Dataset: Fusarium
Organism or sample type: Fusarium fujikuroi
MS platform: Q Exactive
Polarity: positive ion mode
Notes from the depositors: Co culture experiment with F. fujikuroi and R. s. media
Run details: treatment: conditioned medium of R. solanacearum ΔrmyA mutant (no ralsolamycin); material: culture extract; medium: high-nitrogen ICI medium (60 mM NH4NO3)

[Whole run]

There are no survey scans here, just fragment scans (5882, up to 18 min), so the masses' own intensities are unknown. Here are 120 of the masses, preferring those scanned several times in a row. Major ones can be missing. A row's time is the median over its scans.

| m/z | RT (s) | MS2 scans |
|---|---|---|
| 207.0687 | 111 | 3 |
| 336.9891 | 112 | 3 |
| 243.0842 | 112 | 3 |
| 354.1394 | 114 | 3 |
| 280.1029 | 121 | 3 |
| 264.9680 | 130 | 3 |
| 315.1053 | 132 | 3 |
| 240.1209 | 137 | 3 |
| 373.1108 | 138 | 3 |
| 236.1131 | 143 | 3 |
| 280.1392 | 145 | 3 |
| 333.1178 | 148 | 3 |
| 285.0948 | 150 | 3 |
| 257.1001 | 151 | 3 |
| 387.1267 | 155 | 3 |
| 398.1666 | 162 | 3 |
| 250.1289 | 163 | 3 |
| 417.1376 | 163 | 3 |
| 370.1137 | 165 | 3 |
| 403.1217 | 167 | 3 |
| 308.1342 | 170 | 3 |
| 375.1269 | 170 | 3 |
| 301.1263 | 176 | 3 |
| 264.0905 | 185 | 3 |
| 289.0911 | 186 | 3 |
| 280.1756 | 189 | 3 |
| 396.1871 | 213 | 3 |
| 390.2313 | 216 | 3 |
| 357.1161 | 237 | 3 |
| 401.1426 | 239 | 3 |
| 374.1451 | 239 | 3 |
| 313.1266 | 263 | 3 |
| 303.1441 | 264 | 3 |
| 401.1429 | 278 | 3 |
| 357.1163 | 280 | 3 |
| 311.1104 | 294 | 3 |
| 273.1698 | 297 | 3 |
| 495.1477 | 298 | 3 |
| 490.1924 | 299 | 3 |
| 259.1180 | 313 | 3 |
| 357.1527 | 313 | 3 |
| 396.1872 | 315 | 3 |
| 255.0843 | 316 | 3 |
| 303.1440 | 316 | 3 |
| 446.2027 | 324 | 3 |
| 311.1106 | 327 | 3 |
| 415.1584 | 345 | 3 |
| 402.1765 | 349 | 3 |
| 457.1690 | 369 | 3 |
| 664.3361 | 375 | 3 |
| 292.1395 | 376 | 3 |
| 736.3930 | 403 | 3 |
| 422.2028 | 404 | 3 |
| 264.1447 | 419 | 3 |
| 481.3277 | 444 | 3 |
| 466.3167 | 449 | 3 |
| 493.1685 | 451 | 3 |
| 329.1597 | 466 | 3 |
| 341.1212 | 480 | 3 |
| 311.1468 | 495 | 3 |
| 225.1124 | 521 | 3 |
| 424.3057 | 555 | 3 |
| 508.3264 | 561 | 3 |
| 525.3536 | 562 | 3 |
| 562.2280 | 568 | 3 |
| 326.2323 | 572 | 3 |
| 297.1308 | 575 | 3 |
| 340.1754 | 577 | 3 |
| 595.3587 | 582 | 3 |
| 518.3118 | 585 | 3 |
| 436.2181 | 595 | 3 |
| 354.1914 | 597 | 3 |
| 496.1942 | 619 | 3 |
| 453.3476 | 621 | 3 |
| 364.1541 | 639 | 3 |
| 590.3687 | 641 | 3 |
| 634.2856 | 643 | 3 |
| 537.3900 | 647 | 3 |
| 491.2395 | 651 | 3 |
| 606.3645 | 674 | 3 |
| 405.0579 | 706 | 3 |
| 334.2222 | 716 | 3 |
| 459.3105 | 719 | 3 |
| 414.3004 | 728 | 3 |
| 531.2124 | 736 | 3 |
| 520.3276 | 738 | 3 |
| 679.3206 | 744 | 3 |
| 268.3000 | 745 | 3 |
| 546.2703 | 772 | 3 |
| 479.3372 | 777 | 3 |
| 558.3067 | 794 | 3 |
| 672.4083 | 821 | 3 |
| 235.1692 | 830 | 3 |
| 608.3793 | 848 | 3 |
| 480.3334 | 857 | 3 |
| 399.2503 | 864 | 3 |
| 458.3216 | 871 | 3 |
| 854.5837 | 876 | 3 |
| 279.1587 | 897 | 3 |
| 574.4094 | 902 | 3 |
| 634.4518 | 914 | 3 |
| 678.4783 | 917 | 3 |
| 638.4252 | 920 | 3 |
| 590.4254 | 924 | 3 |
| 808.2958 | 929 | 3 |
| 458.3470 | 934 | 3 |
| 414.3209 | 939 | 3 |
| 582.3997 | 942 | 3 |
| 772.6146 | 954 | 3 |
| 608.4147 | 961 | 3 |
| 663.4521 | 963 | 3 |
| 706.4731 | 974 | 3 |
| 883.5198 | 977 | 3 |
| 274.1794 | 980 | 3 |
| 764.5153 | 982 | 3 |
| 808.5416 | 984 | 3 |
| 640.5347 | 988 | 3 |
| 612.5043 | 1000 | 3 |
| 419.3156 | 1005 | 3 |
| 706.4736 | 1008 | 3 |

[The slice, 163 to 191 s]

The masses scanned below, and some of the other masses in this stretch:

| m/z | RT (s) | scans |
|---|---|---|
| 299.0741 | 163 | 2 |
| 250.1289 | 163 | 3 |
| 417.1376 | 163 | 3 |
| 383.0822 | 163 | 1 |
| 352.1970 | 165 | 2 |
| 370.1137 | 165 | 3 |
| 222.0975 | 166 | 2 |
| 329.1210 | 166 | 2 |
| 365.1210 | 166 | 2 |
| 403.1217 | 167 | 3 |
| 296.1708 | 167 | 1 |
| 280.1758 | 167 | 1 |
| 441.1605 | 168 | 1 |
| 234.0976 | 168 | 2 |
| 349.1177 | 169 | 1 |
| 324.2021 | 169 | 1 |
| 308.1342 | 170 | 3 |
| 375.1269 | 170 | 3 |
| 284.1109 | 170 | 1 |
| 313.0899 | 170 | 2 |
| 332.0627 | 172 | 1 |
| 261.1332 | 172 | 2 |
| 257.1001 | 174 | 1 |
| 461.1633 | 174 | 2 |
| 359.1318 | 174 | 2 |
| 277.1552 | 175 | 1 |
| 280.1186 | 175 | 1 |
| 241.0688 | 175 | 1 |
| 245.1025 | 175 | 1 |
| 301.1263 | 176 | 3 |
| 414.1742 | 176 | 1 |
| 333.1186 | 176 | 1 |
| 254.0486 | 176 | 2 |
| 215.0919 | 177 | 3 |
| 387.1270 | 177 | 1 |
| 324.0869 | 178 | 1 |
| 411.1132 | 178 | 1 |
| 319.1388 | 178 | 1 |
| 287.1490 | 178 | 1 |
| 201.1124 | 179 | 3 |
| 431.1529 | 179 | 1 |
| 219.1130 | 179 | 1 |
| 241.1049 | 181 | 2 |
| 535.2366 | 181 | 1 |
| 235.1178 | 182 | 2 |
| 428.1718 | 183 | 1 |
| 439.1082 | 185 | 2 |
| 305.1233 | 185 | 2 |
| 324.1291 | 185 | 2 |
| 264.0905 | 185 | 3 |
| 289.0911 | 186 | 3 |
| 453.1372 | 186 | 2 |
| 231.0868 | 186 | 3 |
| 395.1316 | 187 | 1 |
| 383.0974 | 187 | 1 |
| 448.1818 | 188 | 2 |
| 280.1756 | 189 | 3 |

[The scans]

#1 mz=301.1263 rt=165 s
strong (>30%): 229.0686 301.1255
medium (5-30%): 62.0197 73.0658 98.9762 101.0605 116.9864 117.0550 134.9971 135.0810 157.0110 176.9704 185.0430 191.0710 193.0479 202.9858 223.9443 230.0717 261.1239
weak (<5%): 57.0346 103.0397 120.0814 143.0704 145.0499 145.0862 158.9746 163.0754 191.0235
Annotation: Likely formula C12H22O7 ([M+Na]+, ion C12H22NaO7+). This ion alone may not settle the call. (p = 0.77).
Peak assignments: 301.1255 C12H22NaO7+ precursor | 229.0686 C8H14NaO6+ loss of C4H8O | 191.0710 C11H11O3+ | 185.0430 C6H10NaO5+ loss of C6H12O2 | 163.0754 C10H11O2+ | 157.0110 C4H6NaO5+ loss of C8H16O2 | 145.0862 C7H13O3+ loss of C5H9NaO4 | 145.0499 C6H9O4+ loss of C6H13NaO3 | 135.0810 C9H11O+ | 117.0550 C5H9O3+ loss of C7H13NaO4 | 103.0397 C4H7O3+ loss of C8H15NaO4 | 101.0605 C5H9O2+ | 73.0658 C4H9O+ | 57.0346 C3H5O+

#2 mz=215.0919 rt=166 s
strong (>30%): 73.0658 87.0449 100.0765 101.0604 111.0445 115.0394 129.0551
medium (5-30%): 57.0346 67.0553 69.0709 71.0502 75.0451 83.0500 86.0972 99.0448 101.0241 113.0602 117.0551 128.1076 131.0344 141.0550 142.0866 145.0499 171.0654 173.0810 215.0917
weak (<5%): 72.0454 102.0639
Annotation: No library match. Formula: undetermined. Precursor loses C2H2O to 173.0810. Small ions: 117.0551 C5H9O3+, 115.0394 C5H7O3+, 101.0604 C5H9O2+, 101.0241 C4H5O3+, 99.0448 C5H7O2+, 87.0449 C4H7O2+, 83.0500 C5H7O+, 75.0451 C3H7O2+, 73.0658 C4H9O+, 71.0502 C4H7O+, 69.0709 C5H9+, 67.0553 C5H7+, 57.0346 C3H5O+.

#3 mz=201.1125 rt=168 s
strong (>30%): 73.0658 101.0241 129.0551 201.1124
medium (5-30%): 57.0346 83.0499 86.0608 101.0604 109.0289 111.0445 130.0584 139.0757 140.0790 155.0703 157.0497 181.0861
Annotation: Ion formula C10H17O4+; adduct and structure open. (p = 0.97).
Peak assignments: 201.1124 C10H17O4+ precursor | 157.0497 C7H9O4+ loss of C3H8 | 155.0703 C8H11O3+ loss of C2H6O | 139.0757 C8H11O2+ loss of C2H6O2 | 129.0551 C6H9O3+ loss of C4H8O | 111.0445 C6H7O2+ loss of C4H10O2 | 109.0289 C6H5O2+ | 101.0604 C5H9O2+ loss of C5H8O2 | 101.0241 C4H5O3+ loss of C6H12O | 83.0499 C5H7O+ loss of C5H10O3 | 73.0658 C4H9O+ loss of C6H8O3 | 57.0346 C3H5O+ loss of C7H12O3
Possible structures for C10H16O4 [M+H]+ (probability): 0.10 1,6-dioxacyclododecane-7,12-dione, O=C1CCCCC(=O)OCCCCO1 | 0.90 other

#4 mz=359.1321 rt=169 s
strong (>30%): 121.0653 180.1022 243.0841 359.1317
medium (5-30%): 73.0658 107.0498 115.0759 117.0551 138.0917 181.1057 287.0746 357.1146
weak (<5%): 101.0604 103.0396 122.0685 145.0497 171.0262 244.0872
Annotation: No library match. Formula: undetermined. Small ions: 117.0551 C5H9O3+, 73.0658 C4H9O+.

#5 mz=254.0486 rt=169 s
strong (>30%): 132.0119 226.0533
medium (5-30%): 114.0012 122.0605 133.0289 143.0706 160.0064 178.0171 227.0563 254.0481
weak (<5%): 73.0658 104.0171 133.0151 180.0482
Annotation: Ion formula probably C11H12NO4S+. (p = 0.56).
Peak assignments: 254.0481 C11H12NO4S+ precursor | 226.0533 C10H12NO3S+ loss of CO | 180.0482 C9H10NOS+ loss of C2H2O3 | 178.0171 C5H8NO4S+ loss of C6H4 | 160.0064 C5H6NO3S+ loss of C6H6O | 133.0289 C8H5O2+ loss of C3H7NO2S | 132.0119 C4H6NO2S+ loss of C7H6O2 | 122.0605 C7H8NO+ loss of C4H4O3S | 114.0012 C4H4NOS+ loss of C7H8O3 | 104.0171 C3H6NOS+ loss of C8H6O3

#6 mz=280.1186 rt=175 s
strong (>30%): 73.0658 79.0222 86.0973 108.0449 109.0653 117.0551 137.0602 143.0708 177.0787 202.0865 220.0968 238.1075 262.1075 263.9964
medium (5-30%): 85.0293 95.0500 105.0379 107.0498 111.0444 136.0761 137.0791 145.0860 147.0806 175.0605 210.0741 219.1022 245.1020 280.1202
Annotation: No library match. Ranked ion formulas (unconfirmed): C14H18NO5+, score 0.84. Top candidate: [M+H]+ of C14H17NO5. If C14H18NO5+: assigned product ions: 262.1075 C14H16NO4+, 238.1075 C12H16NO4+, 220.0968 C12H14NO3+, 219.1022 C13H15O3+, 202.0865 C12H12NO2+, 175.0605 C7H11O5+, 147.0806 C10H11O+, 145.0860 C7H13O3+, 137.0602 C8H9O2+, 136.0761 C8H10NO+, 117.0551 C5H9O3+, 111.0444 C6H7O2+, 109.0653 C7H9O+, 108.0449 C6H6NO+, 107.0498 C7H7O+, 95.0500 C6H7O+, 86.0973 C5H12N+, 85.0293 C4H5O2+, 73.0658 C4H9O+.

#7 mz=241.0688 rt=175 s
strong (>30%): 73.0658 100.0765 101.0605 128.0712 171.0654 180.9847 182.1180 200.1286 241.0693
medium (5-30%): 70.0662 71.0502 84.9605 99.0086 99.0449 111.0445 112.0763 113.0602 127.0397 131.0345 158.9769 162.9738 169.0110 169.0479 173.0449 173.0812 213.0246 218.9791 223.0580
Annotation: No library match. Formula: undetermined. Small ions: 101.0605 C5H9O2+, 99.0449 C5H7O2+, 99.0086 C4H3O3+, 73.0658 C4H9O+, 71.0502 C4H7O+, 70.0662 C4H8N+. Possible markers: 70.0662 (proline immonium).

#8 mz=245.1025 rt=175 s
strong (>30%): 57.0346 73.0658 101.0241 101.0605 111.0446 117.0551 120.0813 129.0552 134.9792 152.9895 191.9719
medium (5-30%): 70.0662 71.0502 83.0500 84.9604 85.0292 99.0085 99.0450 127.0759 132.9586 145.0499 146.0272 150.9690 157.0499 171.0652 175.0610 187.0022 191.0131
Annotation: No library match. Formula: undetermined. Precursor loses C6H10O4 to 99.0450, C6H10O5 to 83.0500. Small ions: 120.0813 C8H10N+, 117.0551 C5H9O3+, 101.0605 C5H9O2+, 101.0241 C4H5O3+, 99.0450 C5H7O2+, 99.0085 C4H3O3+, 85.0292 C4H5O2+, 83.0500 C5H7O+, 73.0658 C4H9O+, 71.0502 C4H7O+, 70.0662 C4H8N+, 57.0346 C3H5O+. Possible markers: 120.0813 (phenylalanine immonium), 70.0662 (proline immonium).

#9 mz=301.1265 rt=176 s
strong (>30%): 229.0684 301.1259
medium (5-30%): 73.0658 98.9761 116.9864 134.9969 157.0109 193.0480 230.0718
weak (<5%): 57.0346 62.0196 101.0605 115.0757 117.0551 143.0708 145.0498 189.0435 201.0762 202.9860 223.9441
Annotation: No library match. Formula: undetermined. Small ions: 117.0551 C5H9O3+, 101.0605 C5H9O2+, 73.0658 C4H9O+.

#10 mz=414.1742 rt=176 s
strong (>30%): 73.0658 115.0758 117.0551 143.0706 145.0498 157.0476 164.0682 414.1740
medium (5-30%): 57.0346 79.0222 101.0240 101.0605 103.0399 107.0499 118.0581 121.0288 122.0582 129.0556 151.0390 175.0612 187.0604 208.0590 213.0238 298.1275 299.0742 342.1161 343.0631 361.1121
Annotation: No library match. Ranked ion formulas (unconfirmed): C17H29NNaO9+, score 0.13. Small ions: 129.0556 C6H9O3+, 117.0551 C5H9O3+, 107.0499 C7H7O+, 103.0399 C4H7O3+, 101.0605 C5H9O2+, 101.0240 C4H5O3+, 73.0658 C4H9O+, 57.0346 C3H5O+.

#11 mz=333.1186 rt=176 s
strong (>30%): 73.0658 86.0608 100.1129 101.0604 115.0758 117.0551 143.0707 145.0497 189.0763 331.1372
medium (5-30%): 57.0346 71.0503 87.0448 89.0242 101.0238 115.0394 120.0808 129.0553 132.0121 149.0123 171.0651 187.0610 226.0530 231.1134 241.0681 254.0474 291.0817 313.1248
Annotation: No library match. Ranked ion formulas (unconfirmed): C15H17N4O5+, score 0.28. Precursor loses C6H10O4 to 187.0610, C6H10O5 to 171.0651. Small ions: 120.0808 C8H10N+, 117.0551 C5H9O3+, 115.0394 C5H7O3+, 101.0604 C5H9O2+, 101.0238 C4H5O3+, 100.1129 C6H14N+, 89.0242 C3H5O3+, 87.0448 C4H7O2+, 86.0608 C4H8NO+, 73.0658 C4H9O+, 71.0503 C4H7O+, 57.0346 C3H5O+. Possible markers: 120.0808 (phenylalanine immonium).

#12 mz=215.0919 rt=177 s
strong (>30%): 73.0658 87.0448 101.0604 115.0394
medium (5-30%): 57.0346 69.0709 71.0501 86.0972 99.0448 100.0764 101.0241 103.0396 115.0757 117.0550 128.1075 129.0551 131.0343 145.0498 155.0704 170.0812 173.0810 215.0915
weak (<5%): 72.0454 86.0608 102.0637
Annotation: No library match. Formula: undetermined. Precursor loses C2H2O to 173.0810. Small ions: 117.0550 C5H9O3+, 115.0394 C5H7O3+, 103.0396 C4H7O3+, 101.0604 C5H9O2+, 101.0241 C4H5O3+, 99.0448 C5H7O2+, 87.0448 C4H7O2+, 73.0658 C4H9O+, 71.0501 C4H7O+, 69.0709 C5H9+, 57.0346 C3H5O+.

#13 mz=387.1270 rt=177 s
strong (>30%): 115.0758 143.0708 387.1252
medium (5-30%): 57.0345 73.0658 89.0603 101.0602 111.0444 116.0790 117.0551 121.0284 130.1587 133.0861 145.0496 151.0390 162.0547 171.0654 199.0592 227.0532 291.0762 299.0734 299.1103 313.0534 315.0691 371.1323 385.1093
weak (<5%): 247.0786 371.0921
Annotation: Ion formula probably C15H24NaO10+. This ion alone may not settle the call. (p = 0.55).
Peak assignments: 387.1252 C15H24NaO10+ precursor | 315.0691 C11H16NaO9+ loss of C4H8O | 313.0534 C11H14NaO9+ loss of C4H10O | 299.1103 C12H20NaO7+ loss of C3H4O3 | 299.0734 C11H16NaO8+ loss of C4H8O2 | 247.0786 C8H16NaO7+ loss of C7H8O3 | 227.0532 C8H12NaO6+ loss of C7H12O4 | 199.0592 C7H12NaO5+ loss of C8H12O5 | 171.0654 C8H11O4+ | 151.0390 C8H7O3+ | 145.0496 C6H9O4+ | 133.0861 C6H13O3+ | 121.0284 C7H5O2+ | 117.0551 C5H9O3+ | 115.0758 C6H11O2+ | 111.0444 C6H7O2+ | 101.0602 C5H9O2+ | 89.0603 C4H9O2+ | 73.0658 C4H9O+ | 57.0345 C3H5O+

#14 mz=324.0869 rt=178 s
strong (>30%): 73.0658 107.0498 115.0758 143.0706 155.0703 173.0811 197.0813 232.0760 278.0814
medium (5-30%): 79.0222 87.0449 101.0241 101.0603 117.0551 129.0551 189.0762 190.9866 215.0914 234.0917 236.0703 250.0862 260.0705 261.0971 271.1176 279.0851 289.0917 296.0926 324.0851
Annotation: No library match. Ranked ion formulas (unconfirmed): C15H15FNO6+, score 0.43; C10H18N3O7S+, score 0.16. Precursor loses CO to 296.0926, CH2O2 to 278.0814, CH2O2 + H2O to 260.0705, C2H2O3 to 250.0862. Small ions: 117.0551 C5H9O3+, 101.0241 C4H5O3+, 87.0449 C4H7O2+, 73.0658 C4H9O+.

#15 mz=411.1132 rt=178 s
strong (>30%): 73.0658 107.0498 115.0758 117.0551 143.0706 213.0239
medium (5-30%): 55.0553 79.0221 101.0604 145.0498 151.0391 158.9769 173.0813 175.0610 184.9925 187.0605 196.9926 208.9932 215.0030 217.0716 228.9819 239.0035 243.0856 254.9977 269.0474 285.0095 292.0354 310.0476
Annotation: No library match. Ranked ion formulas (unconfirmed): C15H23O13+, score 0.80. Top candidate: [M+H]+ of C15H22O13. If C15H23O13+: fragment formulas: 285.0095 C7H9O12+, 254.9977 C6H7O11+, 243.0856 C11H15O6+, 239.0035 C6H7O10+, 217.0716 C9H13O6+, 213.0239 C5H9O9+, 208.9932 C5H5O9+, 187.0605 C8H11O5+, 175.0610 C7H11O5+, 173.0813 C8H13O4+, 151.0391 C8H7O3+, 145.0498 C6H9O4+, 117.0551 C5H9O3+, 115.0758 C6H11O2+, 107.0498 C7H7O+, 101.0604 C5H9O2+, 73.0658 C4H9O+, 55.0553 C4H7+.

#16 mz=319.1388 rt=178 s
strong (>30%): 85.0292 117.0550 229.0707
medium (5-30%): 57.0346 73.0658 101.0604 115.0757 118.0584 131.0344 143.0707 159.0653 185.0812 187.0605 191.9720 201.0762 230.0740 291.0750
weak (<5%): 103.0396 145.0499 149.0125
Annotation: Ion formula probably C14H23O8+. (p = 0.72).
Peak assignments: 229.0707 C10H13O6+ loss of C4H10O2 | 201.0762 C9H13O5+ loss of C5H10O3 | 187.0605 C8H11O5+ loss of C6H12O3 | 185.0812 C9H13O4+ loss of C5H10O4 | 159.0653 C7H11O4+ loss of C7H12O4 | 145.0499 C6H9O4+ loss of C8H14O4 | 131.0344 C5H7O4+ loss of C9H16O4 | 117.0550 C5H9O3+ | 115.0757 C6H11O2+ | 103.0396 C4H7O3+ | 101.0604 C5H9O2+ | 85.0292 C4H5O2+ | 73.0658 C4H9O+ | 57.0346 C3H5O+

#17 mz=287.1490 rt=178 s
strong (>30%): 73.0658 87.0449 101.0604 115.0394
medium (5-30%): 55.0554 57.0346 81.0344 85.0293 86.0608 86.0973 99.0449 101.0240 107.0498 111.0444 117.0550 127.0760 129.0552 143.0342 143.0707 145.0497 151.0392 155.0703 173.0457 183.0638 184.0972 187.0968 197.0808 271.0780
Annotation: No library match. Formula: undetermined. Small ions: 117.0550 C5H9O3+, 115.0394 C5H7O3+, 101.0604 C5H9O2+, 101.0240 C4H5O3+, 99.0449 C5H7O2+, 87.0449 C4H7O2+, 86.0973 C5H12N+, 86.0608 C4H8NO+, 85.0293 C4H5O2+, 81.0344 C5H5O+, 73.0658 C4H9O+, 57.0346 C3H5O+, 55.0554 C4H7+.

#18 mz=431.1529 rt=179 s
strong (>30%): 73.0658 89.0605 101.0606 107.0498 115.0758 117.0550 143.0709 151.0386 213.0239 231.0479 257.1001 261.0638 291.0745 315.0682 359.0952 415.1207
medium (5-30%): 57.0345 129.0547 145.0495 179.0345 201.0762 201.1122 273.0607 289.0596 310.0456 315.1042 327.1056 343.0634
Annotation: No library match. Formula: undetermined. Precursor loses C12H20O10 to 107.0498. Small ions: 117.0550 C5H9O3+, 101.0606 C5H9O2+, 89.0605 C4H9O2+, 73.0658 C4H9O+, 57.0345 C3H5O+. Possible markers: 89.0605 (polyethylene glycol unit).

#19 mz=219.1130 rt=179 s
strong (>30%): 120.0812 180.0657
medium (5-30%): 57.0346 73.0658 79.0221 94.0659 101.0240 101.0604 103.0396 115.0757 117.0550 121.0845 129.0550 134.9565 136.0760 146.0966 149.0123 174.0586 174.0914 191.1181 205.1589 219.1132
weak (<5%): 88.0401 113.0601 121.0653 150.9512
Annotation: Likely formula C12H14N2O2 ([M+H]+, ion C12H15N2O2+). (p = 0.83).
Peak assignments: 219.1132 C12H15N2O2+ precursor | 191.1181 C11H15N2O+ loss of CO | 174.0914 C11H12NO+ loss of CH3NO | 146.0966 C10H12N+ loss of C2H3NO2 | 136.0760 C8H10NO+ loss of C4H5NO | 121.0653 C8H9O+ loss of C4H6N2O | 120.0812 C8H10N+ loss of C4H5NO2 | 115.0757 C6H11O2+ loss of C6H4N2 | 113.0601 C6H9O2+ loss of C6H6N2 | 101.0604 C5H9O2+ loss of C7H6N2 | 94.0659 C6H8N+ loss of C6H7NO2 | 88.0401 C3H6NO2+ loss of C9H9N | 73.0658 C4H9O+ loss of C8H6N2O | 57.0346 C3H5O+ loss of C9H10N2O

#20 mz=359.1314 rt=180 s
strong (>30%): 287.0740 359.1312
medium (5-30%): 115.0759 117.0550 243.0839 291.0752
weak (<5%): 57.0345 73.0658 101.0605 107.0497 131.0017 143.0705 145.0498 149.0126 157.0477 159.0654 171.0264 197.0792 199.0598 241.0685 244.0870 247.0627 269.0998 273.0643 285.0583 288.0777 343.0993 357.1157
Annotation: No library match. Formula: undetermined. Small ions: 117.0550 C5H9O3+, 101.0605 C5H9O2+, 73.0658 C4H9O+.

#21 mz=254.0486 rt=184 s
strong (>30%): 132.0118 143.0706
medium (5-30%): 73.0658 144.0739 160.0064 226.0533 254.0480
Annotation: Ion formula probably C11H12NO4S+.

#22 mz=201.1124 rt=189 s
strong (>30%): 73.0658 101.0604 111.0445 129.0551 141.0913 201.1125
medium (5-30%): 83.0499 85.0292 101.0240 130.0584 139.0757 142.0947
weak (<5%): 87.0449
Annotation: Ion formula C10H17O4+; adduct and structure open. (p = 0.97).
Peak assignments: 201.1125 C10H17O4+ precursor | 141.0913 C8H13O2+ loss of C2H4O2 | 139.0757 C8H11O2+ loss of C2H6O2 | 129.0551 C6H9O3+ loss of C4H8O | 111.0445 C6H7O2+ loss of C4H10O2 | 101.0604 C5H9O2+ loss of C5H8O2 | 101.0240 C4H5O3+ loss of C6H12O | 87.0449 C4H7O2+ loss of C6H10O2 | 85.0292 C4H5O2+ loss of C6H12O2 | 83.0499 C5H7O+ loss of C5H10O3 | 73.0658 C4H9O+ loss of C6H8O3

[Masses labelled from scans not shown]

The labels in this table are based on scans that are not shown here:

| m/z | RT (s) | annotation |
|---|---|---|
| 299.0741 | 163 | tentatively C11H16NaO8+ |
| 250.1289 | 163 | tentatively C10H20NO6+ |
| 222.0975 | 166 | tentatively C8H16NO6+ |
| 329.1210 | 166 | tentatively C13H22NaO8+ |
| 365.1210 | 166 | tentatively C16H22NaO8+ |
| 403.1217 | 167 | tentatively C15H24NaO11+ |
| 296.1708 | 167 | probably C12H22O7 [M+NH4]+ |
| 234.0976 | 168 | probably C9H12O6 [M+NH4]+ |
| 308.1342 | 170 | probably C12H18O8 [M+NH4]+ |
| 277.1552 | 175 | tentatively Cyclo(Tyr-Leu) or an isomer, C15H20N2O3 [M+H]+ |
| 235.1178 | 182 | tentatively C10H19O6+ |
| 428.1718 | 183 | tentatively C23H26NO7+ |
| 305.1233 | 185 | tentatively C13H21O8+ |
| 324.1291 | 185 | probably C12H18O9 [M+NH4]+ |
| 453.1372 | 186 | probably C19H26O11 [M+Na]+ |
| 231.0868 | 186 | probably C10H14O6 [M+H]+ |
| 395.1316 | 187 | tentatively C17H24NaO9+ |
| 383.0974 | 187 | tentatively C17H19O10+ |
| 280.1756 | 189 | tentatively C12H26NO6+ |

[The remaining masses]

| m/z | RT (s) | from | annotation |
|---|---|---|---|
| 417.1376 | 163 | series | likely an ethoxylated polymer, one of a series 44.026 Da apart in neutral mass |
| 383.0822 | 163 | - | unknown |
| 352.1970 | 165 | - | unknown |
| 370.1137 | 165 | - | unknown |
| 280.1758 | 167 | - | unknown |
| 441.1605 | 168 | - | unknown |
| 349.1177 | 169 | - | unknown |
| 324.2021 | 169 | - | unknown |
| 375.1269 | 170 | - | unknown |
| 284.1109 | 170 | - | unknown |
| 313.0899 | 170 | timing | probably [M+Na]+ of the molecule that gives 308.1342 (C12H18O8) |
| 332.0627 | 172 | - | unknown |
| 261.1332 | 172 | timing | probably [M+H-H2O]+ of the molecule that gives 296.1708 (C12H22O7) |
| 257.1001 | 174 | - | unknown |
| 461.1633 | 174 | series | likely an ethoxylated polymer, one of a series 44.026 Da apart in neutral mass |
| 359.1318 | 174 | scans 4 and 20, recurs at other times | unknown (perhaps background, or a peak's tail) |
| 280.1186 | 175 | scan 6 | unknown |
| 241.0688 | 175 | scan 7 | unknown |
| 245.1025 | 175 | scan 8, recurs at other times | unknown (perhaps background, or a peak's tail) |
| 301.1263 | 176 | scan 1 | probably C12H22O7 [M+Na]+ |
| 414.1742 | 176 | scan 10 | unknown |
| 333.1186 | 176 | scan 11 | unknown |
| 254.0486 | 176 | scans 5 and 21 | tentatively C11H12NO4S+ |
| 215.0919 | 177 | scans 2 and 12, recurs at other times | unknown (perhaps background, or a peak's tail) |
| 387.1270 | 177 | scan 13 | tentatively C15H24NaO10+ |
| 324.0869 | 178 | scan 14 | unknown |
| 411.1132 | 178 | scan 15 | unknown |
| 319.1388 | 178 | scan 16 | tentatively C14H23O8+ |
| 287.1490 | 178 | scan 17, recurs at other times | unknown (perhaps background, or a peak's tail) |
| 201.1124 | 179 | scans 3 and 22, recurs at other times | C10H17O4+ (perhaps background, or a peak's tail) |
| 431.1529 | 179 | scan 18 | unknown |
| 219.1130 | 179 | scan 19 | probably C12H14N2O2 [M+H]+ |
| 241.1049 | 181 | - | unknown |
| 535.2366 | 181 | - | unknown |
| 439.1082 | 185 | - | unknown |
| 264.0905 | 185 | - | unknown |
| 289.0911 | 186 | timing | probably [M+H-H2O]+ of the molecule that gives 324.1291 (C12H18O9) |
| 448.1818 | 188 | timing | probably [M+NH4]+ of the molecule that gives 453.1372 (C19H26O11) |

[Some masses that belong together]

- At 167 s, 2 masses probably come from one molecule, C12H22O7: 296.1708 [M+NH4]+ and 261.1332 [M+H-H2O]+.
- At 170 s, 2 masses probably come from one molecule, C12H18O8: 308.1342 [M+NH4]+ and 313.0899 [M+Na]+.
- At 185 s, 2 masses probably come from one molecule, C12H18O9: 324.1291 [M+NH4]+ and 289.0911 [M+H-H2O]+.
- At 186 s, 2 masses probably come from one molecule, C19H26O11: 453.1372 [M+Na]+ and 448.1818 [M+NH4]+.